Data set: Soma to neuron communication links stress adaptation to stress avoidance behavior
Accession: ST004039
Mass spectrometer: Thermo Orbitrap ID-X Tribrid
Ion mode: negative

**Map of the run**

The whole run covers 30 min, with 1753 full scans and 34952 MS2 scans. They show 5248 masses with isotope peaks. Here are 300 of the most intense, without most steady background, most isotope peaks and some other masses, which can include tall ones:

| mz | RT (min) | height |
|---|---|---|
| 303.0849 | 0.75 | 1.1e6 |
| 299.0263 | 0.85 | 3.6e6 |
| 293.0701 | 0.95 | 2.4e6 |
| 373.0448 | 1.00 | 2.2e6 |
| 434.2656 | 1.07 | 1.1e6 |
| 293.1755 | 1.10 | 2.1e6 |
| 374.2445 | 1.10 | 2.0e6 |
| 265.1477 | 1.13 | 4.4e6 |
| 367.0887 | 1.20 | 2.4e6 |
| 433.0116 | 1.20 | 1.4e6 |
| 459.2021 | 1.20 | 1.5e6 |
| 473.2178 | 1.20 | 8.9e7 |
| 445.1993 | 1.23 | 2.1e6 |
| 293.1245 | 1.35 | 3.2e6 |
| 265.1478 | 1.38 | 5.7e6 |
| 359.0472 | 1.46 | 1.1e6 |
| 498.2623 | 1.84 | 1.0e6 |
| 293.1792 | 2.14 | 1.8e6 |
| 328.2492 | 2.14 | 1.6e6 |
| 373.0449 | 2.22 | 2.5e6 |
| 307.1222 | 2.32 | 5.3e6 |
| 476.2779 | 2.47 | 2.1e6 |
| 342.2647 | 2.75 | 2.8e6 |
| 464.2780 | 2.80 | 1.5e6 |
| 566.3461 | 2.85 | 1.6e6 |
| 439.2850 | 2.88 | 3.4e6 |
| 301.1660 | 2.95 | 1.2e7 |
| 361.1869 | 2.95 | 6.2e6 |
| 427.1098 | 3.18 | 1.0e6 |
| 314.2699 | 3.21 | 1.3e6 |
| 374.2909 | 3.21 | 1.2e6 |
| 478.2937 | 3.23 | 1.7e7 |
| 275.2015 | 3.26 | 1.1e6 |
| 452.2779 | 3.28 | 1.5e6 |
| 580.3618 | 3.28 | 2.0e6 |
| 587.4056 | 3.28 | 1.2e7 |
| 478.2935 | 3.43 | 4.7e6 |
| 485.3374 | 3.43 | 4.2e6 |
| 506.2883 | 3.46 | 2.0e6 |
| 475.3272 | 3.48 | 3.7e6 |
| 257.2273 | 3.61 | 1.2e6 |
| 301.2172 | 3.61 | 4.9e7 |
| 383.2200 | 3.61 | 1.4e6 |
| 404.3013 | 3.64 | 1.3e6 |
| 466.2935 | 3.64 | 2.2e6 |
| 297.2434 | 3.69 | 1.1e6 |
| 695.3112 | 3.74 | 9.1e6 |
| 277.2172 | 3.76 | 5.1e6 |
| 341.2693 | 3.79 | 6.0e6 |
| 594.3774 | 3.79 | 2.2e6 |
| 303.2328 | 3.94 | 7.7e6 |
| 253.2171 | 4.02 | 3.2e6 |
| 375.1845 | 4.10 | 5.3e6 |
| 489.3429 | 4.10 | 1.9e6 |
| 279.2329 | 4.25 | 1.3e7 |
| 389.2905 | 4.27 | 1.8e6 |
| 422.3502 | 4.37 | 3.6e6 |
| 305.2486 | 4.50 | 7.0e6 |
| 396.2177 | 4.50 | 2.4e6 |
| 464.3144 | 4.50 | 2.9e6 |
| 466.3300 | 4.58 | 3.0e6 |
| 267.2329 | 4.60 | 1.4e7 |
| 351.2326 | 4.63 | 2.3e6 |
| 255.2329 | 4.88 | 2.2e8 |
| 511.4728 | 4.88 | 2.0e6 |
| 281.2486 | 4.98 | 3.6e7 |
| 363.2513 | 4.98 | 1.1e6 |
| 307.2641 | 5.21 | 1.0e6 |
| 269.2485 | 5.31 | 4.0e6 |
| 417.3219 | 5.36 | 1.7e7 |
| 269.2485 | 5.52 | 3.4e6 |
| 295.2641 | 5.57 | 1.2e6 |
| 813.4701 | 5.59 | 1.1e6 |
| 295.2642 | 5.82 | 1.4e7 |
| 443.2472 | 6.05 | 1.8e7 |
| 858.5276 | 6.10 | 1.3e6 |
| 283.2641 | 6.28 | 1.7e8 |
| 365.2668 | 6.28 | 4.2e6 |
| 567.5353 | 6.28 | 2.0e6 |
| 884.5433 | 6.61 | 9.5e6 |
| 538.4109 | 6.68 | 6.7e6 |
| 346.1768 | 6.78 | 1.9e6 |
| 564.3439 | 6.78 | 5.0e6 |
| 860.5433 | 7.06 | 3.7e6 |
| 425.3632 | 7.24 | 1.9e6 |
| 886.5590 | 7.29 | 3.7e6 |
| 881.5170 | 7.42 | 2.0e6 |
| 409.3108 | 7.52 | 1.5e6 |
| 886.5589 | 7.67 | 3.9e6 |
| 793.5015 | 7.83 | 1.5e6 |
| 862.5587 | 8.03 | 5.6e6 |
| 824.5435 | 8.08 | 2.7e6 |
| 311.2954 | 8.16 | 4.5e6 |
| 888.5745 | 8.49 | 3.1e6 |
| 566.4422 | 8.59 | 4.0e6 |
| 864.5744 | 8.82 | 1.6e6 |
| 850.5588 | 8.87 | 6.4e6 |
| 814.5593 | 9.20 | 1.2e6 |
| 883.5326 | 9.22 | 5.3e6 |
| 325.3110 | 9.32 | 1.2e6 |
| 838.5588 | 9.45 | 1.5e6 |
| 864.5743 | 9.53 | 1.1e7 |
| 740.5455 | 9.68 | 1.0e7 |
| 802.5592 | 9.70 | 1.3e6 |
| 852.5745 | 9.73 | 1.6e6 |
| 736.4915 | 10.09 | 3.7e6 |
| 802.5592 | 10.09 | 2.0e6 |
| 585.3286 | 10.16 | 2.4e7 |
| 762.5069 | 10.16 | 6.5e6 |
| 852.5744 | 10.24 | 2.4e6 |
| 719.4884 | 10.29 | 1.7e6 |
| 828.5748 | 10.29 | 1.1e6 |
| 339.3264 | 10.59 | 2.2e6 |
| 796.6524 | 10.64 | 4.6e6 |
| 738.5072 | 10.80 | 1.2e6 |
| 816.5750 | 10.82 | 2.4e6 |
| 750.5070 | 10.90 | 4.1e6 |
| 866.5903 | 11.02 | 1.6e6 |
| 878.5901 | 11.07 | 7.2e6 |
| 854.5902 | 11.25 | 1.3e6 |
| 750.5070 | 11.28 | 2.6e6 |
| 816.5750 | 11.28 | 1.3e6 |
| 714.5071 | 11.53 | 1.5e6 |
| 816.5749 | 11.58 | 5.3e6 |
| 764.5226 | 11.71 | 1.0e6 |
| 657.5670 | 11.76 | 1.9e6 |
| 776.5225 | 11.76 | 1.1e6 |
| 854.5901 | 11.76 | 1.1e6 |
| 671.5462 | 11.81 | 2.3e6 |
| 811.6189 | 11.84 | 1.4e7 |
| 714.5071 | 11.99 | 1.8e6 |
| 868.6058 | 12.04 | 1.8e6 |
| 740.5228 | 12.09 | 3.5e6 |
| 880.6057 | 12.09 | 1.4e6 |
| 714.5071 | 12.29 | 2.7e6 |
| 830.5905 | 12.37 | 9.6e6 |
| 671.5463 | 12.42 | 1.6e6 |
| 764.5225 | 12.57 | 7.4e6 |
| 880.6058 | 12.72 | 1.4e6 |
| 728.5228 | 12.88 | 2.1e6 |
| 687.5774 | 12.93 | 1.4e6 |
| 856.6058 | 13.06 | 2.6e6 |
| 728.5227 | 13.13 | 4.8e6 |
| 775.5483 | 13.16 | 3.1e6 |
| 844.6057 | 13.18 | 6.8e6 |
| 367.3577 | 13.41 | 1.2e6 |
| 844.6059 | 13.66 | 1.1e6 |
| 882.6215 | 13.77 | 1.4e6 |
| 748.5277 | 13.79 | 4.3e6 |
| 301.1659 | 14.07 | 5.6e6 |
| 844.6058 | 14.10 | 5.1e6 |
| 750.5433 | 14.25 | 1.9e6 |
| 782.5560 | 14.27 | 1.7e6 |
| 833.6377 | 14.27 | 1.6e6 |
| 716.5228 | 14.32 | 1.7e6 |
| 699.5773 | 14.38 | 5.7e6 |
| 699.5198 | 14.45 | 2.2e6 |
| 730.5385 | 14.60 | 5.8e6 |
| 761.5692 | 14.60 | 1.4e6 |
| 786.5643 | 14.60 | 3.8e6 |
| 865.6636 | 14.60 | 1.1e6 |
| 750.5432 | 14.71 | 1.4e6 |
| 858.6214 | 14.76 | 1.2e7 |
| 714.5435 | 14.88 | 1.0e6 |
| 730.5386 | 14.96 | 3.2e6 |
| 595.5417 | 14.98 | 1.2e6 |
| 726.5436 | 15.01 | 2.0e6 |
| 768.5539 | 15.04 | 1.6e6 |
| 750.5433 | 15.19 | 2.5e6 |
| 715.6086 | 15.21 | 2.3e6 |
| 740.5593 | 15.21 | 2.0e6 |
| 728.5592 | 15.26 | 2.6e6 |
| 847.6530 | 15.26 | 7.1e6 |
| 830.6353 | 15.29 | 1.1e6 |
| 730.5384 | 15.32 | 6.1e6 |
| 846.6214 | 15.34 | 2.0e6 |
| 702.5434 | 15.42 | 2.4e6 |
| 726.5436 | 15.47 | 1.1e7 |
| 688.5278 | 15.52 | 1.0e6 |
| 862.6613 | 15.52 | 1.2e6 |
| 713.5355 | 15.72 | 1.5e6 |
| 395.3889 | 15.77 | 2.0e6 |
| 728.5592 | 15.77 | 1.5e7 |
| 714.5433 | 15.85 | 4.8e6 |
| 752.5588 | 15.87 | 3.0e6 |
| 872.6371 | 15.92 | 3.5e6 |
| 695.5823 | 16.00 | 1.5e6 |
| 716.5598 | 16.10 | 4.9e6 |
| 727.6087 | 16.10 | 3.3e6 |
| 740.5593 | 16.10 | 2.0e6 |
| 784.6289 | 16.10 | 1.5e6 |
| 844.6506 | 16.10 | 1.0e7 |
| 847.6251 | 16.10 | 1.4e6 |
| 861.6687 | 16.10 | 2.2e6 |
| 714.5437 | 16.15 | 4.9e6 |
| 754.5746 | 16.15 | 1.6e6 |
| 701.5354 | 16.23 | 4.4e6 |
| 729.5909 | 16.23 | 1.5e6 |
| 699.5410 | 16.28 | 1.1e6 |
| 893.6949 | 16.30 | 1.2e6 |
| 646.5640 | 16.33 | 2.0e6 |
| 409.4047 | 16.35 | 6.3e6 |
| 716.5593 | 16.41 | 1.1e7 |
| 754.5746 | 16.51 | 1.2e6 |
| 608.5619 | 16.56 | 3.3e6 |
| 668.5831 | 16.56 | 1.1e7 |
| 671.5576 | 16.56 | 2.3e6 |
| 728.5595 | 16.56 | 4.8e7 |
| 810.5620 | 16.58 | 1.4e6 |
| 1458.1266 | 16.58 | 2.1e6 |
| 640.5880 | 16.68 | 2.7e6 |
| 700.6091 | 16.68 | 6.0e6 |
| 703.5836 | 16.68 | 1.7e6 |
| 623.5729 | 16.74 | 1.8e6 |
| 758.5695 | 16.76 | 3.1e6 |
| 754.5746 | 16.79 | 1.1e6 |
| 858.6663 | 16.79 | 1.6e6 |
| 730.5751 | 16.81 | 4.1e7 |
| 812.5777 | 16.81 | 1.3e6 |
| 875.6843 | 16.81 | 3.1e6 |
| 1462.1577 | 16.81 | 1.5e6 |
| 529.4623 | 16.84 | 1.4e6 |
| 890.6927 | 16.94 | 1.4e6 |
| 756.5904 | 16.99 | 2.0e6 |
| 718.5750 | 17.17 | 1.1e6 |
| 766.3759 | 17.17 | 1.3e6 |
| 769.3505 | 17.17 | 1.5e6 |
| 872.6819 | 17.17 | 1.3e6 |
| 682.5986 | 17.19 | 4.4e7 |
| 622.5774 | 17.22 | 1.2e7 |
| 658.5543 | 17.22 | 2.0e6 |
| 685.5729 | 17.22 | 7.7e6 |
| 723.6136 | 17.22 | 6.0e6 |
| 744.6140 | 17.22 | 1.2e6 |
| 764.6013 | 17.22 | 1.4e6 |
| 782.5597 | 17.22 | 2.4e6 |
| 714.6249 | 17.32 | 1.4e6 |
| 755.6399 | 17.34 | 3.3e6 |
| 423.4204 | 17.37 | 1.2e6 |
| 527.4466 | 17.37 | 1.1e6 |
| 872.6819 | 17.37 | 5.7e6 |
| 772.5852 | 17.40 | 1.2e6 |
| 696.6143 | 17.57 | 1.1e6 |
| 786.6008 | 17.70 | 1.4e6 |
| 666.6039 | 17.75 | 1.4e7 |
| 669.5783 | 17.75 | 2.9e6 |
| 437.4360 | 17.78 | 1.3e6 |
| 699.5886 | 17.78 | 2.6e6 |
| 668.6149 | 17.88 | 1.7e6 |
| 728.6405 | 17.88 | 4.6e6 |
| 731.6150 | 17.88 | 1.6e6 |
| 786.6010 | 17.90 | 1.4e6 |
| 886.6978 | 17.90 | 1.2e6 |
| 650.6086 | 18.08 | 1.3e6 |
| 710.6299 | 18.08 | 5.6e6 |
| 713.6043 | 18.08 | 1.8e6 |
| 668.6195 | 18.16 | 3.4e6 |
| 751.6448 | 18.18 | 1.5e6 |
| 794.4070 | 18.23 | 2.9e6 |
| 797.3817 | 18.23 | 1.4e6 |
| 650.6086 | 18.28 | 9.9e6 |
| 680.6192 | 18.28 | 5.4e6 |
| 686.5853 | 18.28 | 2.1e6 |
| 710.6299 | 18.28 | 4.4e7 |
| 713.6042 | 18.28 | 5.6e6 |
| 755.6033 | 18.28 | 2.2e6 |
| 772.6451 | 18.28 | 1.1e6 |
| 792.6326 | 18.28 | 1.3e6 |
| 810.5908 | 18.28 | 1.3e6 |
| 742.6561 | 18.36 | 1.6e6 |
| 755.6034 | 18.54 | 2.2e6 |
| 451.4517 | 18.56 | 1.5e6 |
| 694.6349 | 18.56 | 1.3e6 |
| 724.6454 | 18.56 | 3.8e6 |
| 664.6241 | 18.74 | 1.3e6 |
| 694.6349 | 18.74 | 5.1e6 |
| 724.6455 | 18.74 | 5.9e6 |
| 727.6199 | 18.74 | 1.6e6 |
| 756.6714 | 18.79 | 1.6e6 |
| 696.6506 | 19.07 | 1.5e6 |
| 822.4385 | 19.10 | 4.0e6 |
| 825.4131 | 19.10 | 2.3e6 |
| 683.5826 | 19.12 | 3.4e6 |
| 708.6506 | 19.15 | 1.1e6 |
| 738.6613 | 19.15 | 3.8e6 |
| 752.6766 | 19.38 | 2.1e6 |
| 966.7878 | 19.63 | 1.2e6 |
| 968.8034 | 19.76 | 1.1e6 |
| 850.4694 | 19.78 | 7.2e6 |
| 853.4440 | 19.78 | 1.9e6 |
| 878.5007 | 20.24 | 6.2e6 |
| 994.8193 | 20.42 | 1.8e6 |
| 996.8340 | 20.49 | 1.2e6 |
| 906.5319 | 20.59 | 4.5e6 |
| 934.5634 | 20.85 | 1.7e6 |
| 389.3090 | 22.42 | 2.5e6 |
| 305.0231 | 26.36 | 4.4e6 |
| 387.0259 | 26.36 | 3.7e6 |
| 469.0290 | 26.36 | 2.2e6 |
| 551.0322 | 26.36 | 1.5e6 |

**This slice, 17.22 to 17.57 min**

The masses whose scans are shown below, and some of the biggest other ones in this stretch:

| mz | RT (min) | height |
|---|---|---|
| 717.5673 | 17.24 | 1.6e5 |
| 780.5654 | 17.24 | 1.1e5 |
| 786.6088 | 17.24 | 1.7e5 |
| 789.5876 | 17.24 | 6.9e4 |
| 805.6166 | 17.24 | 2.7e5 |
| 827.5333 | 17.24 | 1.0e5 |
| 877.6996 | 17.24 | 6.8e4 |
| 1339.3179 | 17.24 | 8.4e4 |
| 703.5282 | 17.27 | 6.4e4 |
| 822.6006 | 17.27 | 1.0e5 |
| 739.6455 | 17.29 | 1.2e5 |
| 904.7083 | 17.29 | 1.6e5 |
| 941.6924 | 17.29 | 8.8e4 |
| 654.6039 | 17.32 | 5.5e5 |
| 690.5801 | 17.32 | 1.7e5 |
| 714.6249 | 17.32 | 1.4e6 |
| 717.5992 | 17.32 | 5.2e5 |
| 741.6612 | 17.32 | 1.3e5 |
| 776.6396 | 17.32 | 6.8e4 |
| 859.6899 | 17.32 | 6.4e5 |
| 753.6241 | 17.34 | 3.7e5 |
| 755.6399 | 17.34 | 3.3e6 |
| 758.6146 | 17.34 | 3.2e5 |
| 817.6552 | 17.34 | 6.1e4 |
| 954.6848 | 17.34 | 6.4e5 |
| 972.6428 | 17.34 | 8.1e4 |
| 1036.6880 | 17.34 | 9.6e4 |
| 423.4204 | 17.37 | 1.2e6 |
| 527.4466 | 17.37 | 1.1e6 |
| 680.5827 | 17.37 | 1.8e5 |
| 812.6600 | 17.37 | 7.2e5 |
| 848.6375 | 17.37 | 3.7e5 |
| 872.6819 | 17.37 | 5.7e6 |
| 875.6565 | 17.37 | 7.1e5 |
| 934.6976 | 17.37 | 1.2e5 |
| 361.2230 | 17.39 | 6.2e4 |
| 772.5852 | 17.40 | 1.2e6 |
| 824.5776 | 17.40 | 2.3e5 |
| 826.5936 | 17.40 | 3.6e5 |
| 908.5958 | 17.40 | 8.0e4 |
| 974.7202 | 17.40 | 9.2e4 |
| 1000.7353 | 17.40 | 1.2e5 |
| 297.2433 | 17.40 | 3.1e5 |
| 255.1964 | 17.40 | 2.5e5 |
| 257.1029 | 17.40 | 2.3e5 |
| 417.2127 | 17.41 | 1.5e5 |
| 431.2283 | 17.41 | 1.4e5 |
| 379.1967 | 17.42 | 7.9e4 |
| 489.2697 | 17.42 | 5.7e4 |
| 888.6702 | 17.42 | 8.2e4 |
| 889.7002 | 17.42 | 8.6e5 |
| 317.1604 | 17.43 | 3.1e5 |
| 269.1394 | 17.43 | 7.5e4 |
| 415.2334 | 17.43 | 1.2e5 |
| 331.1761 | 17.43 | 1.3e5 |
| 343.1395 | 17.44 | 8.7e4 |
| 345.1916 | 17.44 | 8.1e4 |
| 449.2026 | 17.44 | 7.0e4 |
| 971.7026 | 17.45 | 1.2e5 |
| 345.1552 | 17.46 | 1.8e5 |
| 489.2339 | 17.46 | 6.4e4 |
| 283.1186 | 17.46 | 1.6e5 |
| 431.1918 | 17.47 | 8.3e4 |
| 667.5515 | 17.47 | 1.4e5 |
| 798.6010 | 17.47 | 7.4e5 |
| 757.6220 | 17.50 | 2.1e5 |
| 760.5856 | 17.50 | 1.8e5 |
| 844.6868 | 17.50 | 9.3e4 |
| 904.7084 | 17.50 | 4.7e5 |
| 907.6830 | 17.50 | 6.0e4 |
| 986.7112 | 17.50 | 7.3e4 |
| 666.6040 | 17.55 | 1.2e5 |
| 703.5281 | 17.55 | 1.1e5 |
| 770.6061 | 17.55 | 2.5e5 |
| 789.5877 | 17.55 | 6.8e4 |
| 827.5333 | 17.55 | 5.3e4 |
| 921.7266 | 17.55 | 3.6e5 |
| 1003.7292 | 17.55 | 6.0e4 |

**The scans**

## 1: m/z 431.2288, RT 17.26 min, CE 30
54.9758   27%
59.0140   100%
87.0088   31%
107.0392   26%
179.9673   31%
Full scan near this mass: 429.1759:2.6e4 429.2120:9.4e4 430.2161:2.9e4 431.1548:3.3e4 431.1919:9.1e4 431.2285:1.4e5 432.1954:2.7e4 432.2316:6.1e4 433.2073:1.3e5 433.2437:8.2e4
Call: The ion is C21H35O9-. This scan alone may not settle the call.

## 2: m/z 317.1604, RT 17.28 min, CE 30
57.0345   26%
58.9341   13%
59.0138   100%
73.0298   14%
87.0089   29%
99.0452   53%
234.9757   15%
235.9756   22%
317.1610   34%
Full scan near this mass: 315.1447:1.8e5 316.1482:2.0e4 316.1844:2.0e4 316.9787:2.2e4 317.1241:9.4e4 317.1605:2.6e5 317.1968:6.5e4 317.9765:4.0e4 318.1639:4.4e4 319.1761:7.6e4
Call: Fragment formulas: 99.0452 C5H7O2-, 87.0089 C3H3O3-, 59.0138 C2H3O2-, 57.0345 C3H5O-. The ion is C15H25O7-.

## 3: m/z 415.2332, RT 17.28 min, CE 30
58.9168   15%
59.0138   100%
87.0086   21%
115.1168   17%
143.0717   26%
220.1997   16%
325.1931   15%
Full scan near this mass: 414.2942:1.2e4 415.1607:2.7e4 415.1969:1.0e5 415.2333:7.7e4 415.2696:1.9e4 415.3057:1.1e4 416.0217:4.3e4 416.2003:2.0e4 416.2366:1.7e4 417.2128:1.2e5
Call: Assigned product ions: 143.0717 C7H11O3-, 87.0086 C3H3O3-, 59.0138 C2H3O2-. Best ion formula, uncertain: C21H35O8-. The spectrum may be mixed.

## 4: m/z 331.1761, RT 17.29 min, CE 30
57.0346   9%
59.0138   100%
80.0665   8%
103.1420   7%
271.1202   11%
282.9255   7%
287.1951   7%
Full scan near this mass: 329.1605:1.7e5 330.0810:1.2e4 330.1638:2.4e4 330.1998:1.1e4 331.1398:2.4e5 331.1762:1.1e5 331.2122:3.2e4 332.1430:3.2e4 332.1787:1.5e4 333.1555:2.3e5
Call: Best ion formula, uncertain: C16H27O7-. This scan alone may not settle the call. The spectrum may be mixed.

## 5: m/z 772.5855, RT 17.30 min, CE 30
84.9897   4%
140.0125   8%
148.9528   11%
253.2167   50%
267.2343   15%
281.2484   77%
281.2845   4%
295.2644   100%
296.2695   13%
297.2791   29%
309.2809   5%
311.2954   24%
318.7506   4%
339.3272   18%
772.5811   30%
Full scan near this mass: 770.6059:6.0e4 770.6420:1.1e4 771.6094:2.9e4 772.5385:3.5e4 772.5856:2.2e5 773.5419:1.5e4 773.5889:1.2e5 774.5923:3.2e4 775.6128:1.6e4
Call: Assigned ions: 295.2644 C19H35O2-, 281.2484 C18H33O2-, 253.2167 C16H29O2-. [M-H]- of PE 38:1, C43H84NO8P (rule-based lipid annotation).

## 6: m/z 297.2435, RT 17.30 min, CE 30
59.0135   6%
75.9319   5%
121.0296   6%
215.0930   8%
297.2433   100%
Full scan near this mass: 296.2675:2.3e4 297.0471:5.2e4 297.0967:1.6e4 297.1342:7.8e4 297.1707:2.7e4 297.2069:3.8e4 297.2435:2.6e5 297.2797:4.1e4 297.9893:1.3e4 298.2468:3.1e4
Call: The ion is C18H33O3-. This scan alone may not settle the call. The spectrum may be mixed.

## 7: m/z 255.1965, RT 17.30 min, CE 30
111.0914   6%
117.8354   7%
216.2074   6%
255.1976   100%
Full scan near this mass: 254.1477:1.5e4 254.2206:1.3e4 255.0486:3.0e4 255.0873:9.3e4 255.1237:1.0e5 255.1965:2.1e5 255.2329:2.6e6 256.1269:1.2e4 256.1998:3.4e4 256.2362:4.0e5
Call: Best ion formula, uncertain: C15H27O3-. This scan alone may not settle the call. The spectrum may be mixed.

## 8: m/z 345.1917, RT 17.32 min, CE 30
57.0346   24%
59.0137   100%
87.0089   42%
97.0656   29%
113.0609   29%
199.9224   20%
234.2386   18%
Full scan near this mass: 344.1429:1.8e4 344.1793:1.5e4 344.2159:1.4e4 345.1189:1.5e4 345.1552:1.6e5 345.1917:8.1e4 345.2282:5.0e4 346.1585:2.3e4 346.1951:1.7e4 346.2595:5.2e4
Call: Fragments: 87.0089 C3H3O3-, 59.0137 C2H3O2-. The ion is C17H29O7-.

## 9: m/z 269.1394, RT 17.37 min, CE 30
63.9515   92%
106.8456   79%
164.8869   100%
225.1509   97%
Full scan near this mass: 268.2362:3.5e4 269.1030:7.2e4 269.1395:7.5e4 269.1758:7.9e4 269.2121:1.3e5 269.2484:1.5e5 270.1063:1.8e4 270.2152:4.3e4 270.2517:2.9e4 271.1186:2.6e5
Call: Precursor loses CO2 to 225.1509. Best ion formula, uncertain: C14H21O5-. This scan alone may not settle the call. The spectrum may be mixed.

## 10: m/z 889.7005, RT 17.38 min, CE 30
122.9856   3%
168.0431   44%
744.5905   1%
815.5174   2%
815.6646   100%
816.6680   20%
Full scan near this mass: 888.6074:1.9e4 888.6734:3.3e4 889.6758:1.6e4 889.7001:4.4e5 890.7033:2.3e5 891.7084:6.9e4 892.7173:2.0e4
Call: Fragments: 815.6646 C46H92N2O7P-, 168.0431 C4H11NO4P-. [M+CH3COO]- of SM 42:1;O3, C47H95N2O7P.

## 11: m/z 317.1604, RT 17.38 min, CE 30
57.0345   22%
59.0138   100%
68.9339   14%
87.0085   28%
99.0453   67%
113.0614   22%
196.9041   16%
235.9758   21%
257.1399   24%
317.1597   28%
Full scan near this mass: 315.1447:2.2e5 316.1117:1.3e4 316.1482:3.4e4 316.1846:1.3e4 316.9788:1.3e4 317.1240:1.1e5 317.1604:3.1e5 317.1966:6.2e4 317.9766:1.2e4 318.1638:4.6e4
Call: Fragment formulas: 257.1399 C13H21O5-, 99.0453 C5H7O2-, 87.0085 C3H3O3-, 59.0138 C2H3O2-. The ion is C15H25O7-.

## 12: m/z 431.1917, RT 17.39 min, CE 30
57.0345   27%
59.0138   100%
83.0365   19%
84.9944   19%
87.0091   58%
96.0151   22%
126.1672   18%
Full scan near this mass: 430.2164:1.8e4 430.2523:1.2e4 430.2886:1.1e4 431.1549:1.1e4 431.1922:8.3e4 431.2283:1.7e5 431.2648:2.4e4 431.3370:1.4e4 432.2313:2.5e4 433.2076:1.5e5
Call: Fragments: 87.0091 C3H3O3-, 59.0138 C2H3O2-, 57.0345 C3H5O-. Best ion formula, uncertain: C20H31O10-. The spectrum may be mixed.

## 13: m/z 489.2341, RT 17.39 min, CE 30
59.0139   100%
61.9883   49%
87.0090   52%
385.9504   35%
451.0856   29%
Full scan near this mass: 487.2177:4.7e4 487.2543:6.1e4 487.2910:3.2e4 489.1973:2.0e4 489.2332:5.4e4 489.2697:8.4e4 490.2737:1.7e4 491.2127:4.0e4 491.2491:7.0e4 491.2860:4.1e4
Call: Best ion formula, uncertain: C23H37O11-. This ion alone may not settle the call. The spectrum may be mixed.

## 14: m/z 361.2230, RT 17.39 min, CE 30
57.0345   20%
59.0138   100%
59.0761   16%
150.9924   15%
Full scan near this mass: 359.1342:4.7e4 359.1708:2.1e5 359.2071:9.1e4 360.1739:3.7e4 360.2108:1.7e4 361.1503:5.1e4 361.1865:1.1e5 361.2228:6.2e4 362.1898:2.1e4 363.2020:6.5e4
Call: Assigned product ions: 59.0138 C2H3O2-, 57.0345 C3H5O-. Best ion formula, uncertain: C18H33O7-. The spectrum may be mixed.

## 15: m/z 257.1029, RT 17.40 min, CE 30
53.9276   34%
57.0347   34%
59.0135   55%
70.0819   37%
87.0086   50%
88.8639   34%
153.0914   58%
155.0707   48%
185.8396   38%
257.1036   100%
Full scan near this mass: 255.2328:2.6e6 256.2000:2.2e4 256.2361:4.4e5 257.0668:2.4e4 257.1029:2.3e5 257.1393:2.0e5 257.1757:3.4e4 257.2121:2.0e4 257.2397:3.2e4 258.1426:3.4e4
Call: Assigned product ions: 155.0707 C8H11O3-, 153.0914 C9H13O2-, 87.0086 C3H3O3-, 59.0135 C2H3O2-. Best ion formula, uncertain: C12H17O6-. The spectrum may be mixed.

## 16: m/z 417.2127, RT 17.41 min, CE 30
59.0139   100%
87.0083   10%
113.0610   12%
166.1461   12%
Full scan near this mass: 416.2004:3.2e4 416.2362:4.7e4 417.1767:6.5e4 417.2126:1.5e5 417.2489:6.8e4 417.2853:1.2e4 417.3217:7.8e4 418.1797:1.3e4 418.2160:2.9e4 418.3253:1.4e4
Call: Assigned product ions: 113.0610 C6H9O2-, 87.0083 C3H3O3-, 59.0139 C2H3O2-. The ion is C20H33O9-.

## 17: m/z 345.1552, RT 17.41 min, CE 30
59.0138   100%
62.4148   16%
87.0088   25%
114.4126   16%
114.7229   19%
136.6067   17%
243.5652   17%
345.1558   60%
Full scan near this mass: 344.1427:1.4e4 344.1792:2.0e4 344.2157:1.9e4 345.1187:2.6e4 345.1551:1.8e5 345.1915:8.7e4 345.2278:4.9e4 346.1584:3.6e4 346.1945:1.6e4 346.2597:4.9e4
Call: The ion is C16H25O8-. This scan alone may not settle the call. The spectrum may be mixed.

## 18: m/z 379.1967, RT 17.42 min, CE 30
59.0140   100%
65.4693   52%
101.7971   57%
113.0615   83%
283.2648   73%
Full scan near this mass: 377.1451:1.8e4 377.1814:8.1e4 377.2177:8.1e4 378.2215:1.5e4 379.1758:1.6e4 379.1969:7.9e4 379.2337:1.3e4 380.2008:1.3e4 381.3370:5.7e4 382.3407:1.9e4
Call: Assigned product ions: 113.0615 C6H9O2-, 59.0140 C2H3O2-. Best ion formula, uncertain: C17H31O9-.

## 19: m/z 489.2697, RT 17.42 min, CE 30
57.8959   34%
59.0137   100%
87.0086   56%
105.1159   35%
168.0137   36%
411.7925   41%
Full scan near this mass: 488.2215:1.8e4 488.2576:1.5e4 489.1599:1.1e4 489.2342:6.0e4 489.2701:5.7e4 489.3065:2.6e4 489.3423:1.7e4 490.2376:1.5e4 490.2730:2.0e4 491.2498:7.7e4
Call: Best ion formula, uncertain: C24H41O10-. This scan alone may not settle the call. The spectrum may be mixed.

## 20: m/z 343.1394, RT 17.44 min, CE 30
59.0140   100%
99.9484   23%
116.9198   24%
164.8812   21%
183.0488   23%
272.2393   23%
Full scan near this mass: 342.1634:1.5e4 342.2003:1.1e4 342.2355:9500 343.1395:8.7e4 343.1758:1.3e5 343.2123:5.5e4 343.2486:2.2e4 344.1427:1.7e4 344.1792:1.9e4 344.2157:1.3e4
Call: The ion is C16H23O8-. This scan alone may not settle the call. The spectrum may be mixed.

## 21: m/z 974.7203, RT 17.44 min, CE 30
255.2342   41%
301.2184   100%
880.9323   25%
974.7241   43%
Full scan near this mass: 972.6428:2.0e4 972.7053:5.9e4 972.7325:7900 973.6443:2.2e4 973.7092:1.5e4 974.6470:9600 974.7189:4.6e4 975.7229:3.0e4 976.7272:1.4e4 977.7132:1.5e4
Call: C57H101NO9P-; most likely C57H102NO9P as [M-H]-. No structure assigned.
Candidates for C57H102NO9P [M-H]-, with the chance of each:
- CCC=CCC=CCC=CCC=CCC=CCCCC(=O)OCC(COP(=O)(O)OCCNC(=O)CCCCCCC)OC(=O)CCCCCCCCCCCCCCCCCCCCCCC 0.16
- CCC=CCC=CCC=CCC=CCC=CCCCC(=O)OCC(COP(=O)(O)OCCNC(=O)CCCCC)OC(=O)CCCCCCCCCCCCCCCCCCCCCCCCC 0.07
- CCC=CCC=CCC=CCC=CCC=CCCCC(=O)OCC(COP(=O)(O)OCCNC(=O)CCCCCCCCC)OC(=O)CCCCCCCCCCCCCCCCCCCCC 0.06
- CCC=CCC=CCC=CCC=CCC=CCCCC(=O)OCC(COP(=O)(O)OCCNC(=O)CCCCCCCCCCC)OC(=O)CCCCCCCCCCCCCCCCCCC 0.03
- something else 0.68

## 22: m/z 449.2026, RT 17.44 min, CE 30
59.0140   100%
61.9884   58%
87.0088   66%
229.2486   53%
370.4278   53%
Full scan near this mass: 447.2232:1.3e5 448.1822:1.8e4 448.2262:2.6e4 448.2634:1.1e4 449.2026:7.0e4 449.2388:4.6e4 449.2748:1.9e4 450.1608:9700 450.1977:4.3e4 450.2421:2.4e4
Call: The ion is C20H33O11-. This ion alone may not settle the call.

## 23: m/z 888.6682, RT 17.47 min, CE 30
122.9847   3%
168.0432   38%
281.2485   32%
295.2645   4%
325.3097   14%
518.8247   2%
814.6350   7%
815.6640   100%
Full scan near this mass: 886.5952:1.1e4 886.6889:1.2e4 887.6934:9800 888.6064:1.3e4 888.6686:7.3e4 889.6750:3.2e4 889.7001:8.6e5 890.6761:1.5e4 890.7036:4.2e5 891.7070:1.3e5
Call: Assigned product ions: 814.6350 C46H89NO8P-, 281.2485 C18H33O2-, 168.0432 C4H11NO4P-. PC 18:1_21:0, C47H92NO8P, [M+CH3COO]-; phosphatidylcholine by its class-specific fragments.

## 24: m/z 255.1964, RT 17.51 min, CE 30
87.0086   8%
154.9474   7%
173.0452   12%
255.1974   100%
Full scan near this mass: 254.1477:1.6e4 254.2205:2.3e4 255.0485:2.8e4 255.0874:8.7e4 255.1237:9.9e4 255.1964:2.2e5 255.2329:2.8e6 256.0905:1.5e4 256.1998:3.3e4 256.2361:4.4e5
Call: Best ion formula, uncertain: C15H27O3-. The spectrum may be mixed.

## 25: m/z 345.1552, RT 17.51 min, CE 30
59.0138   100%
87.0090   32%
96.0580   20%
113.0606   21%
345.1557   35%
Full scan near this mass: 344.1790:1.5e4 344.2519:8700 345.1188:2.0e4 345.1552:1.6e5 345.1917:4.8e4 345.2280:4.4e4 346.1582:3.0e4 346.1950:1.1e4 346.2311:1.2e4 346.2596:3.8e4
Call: Fragments: 87.0090 C3H3O3-, 59.0138 C2H3O2-. Best ion formula, uncertain: C16H25O8-.

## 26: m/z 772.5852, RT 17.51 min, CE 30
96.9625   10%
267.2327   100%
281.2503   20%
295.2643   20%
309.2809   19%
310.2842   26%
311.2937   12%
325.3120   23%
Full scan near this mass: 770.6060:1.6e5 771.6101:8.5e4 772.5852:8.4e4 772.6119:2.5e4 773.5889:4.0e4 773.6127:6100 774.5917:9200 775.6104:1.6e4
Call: Assigned product ions: 325.3120 C21H41O2-, 295.2643 C19H35O2-, 267.2327 C17H31O2-. C43H83NO8P-; most likely C43H84NO8P as [M-H]-. No structure assigned.

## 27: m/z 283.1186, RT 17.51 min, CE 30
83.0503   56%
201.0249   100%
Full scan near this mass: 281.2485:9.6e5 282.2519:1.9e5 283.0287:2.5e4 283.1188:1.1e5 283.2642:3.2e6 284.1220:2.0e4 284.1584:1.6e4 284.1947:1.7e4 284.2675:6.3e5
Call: Best ion formula, uncertain: C14H19O6-. This scan alone may not settle the call. The spectrum may be mixed.

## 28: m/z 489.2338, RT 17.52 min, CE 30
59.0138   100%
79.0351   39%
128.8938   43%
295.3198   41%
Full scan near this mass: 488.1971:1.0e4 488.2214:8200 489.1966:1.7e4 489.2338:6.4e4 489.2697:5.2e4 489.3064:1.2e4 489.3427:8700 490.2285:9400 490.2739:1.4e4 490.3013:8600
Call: Best ion formula, uncertain: C23H37O11-. This ion alone may not settle the call. Much of the strong signal is not assigned to this ion. The spectrum may be mixed.

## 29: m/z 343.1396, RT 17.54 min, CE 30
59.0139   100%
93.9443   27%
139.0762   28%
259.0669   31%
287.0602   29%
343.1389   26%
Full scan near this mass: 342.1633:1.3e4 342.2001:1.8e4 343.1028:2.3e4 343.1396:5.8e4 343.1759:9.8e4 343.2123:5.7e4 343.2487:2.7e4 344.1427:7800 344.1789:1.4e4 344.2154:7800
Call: Assigned ions: 139.0762 C8H11O2-, 59.0139 C2H3O2-. Best ion formula, uncertain: C16H23O8-. The spectrum may be mixed.

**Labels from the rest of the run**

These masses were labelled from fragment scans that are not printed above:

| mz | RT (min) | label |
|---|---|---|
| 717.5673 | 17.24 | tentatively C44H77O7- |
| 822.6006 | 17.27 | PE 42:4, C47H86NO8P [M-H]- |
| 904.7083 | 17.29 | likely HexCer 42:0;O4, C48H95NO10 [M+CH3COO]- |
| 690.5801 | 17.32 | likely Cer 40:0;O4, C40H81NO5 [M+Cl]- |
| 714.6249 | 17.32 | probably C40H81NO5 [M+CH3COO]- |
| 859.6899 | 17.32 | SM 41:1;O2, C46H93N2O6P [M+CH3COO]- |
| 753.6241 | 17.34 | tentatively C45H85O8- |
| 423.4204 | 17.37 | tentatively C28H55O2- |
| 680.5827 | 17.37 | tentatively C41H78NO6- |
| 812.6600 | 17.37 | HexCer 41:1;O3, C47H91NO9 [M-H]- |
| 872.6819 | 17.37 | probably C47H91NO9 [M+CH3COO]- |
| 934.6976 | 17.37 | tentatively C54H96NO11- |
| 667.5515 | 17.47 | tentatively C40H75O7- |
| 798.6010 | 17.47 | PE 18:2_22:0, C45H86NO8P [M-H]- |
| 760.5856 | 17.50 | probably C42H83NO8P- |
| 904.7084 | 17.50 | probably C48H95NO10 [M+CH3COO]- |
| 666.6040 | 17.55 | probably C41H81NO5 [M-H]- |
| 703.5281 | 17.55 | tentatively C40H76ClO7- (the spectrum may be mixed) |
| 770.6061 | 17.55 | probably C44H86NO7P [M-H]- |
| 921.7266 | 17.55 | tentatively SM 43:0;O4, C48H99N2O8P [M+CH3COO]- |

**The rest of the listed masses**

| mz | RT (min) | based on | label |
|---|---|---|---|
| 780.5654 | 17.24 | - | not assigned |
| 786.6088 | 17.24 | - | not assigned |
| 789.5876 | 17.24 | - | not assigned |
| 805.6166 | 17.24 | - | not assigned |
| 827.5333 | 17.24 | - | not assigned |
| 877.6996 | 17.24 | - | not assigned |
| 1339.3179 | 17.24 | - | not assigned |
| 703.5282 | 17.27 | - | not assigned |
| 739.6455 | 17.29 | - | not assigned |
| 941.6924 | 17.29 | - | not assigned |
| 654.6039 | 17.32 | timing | probably [M-H]- of the molecule that gives 690.5801 (likely Cer 40:0;O4) |
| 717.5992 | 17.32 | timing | probably [M+NO3]- of the molecule that gives 690.5801 (likely Cer 40:0;O4) |
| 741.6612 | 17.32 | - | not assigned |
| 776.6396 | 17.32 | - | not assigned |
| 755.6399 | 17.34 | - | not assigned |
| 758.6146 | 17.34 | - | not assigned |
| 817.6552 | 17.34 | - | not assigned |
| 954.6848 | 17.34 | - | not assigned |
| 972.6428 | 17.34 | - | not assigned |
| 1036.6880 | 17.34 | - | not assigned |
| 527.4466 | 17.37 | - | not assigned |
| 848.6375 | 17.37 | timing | probably [M+Cl]- of the molecule that gives 812.6600 (HexCer 41:1;O3) |
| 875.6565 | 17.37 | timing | probably [M+NO3]- of the molecule that gives 812.6600 (HexCer 41:1;O3) |
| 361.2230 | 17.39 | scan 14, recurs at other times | tentatively C18H33O7- (the spectrum may be mixed) (perhaps background, or a peak's tail) |
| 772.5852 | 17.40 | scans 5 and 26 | PE 38:1, C43H84NO8P [M-H]- |
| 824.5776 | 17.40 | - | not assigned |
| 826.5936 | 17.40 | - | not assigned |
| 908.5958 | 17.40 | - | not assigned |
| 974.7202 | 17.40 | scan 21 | probably C57H102NO9P [M-H]- |
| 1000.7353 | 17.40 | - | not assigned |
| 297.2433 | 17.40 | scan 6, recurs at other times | probably C18H33O3- (the spectrum may be mixed) (perhaps background, or a peak's tail) |
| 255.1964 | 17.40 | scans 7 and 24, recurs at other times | tentatively C15H27O3- (the spectrum may be mixed) (perhaps background, or a peak's tail) |
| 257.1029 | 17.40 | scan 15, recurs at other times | tentatively C12H17O6- (the spectrum may be mixed) (perhaps background, or a peak's tail) |
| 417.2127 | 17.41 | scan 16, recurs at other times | C20H33O9- (perhaps background, or a peak's tail) |
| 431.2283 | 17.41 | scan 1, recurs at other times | probably C21H35O9- (perhaps background, or a peak's tail) |
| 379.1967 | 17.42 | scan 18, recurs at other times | tentatively C17H31O9- (perhaps background, or a peak's tail) |
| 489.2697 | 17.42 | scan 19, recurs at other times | tentatively C24H41O10- (the spectrum may be mixed) (perhaps background, or a peak's tail) |
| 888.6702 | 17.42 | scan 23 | PC 18:1_21:0, C47H92NO8P [M+CH3COO]- |
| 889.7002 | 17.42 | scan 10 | SM 42:1;O3, C47H95N2O7P [M+CH3COO]- |
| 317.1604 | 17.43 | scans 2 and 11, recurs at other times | C15H25O7- (perhaps background, or a peak's tail) |
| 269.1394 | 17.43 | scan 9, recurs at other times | tentatively C14H21O5- (the spectrum may be mixed) (perhaps background, or a peak's tail) |
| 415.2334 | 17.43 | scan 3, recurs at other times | tentatively C21H35O8- (the spectrum may be mixed) (perhaps background, or a peak's tail) |
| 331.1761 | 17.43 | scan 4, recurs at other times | tentatively C16H27O7- (the spectrum may be mixed) (perhaps background, or a peak's tail) |
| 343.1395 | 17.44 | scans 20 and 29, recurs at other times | probably C16H23O8- (the spectrum may be mixed) (perhaps background, or a peak's tail) |
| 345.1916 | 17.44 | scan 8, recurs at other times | C17H29O7- (perhaps background, or a peak's tail) |
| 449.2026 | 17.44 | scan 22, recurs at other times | probably C20H33O11- (perhaps background, or a peak's tail) |
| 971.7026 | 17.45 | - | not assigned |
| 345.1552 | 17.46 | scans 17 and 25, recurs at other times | probably C16H25O8- (the spectrum may be mixed) (perhaps background, or a peak's tail) |
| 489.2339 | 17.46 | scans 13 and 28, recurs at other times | tentatively C23H37O11- (the spectrum may be mixed) (perhaps background, or a peak's tail) |
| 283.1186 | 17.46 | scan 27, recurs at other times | tentatively C14H19O6- (the spectrum may be mixed) (perhaps background, or a peak's tail) |
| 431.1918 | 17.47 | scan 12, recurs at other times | tentatively C20H31O10- (the spectrum may be mixed) (perhaps background, or a peak's tail) |
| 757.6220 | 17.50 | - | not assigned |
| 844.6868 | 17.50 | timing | probably [M-H]- of the molecule that gives 904.7084 (C48H95NO10) |
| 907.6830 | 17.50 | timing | probably [M+NO3]- of the molecule that gives 904.7084 (C48H95NO10) |
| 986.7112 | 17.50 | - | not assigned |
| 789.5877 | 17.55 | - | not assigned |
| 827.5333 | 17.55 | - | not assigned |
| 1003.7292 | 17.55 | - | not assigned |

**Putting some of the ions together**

- At 17.32 min, 3 masses probably come from one molecule, likely Cer 40:0;O4 (C40H81NO5): 690.5801 [M+Cl]-, 654.6039 [M-H]- and 717.5992 [M+NO3]-.
- At 17.37 min, 3 masses probably come from one molecule, HexCer 41:1;O3 (C47H91NO9): 812.6600 [M-H]-, 848.6375 [M+Cl]- and 875.6565 [M+NO3]-.
- At 17.50 min, 3 masses probably come from one molecule, C48H95NO10: 904.7084 [M+CH3COO]-, 844.6868 [M-H]- and 907.6830 [M+NO3]-.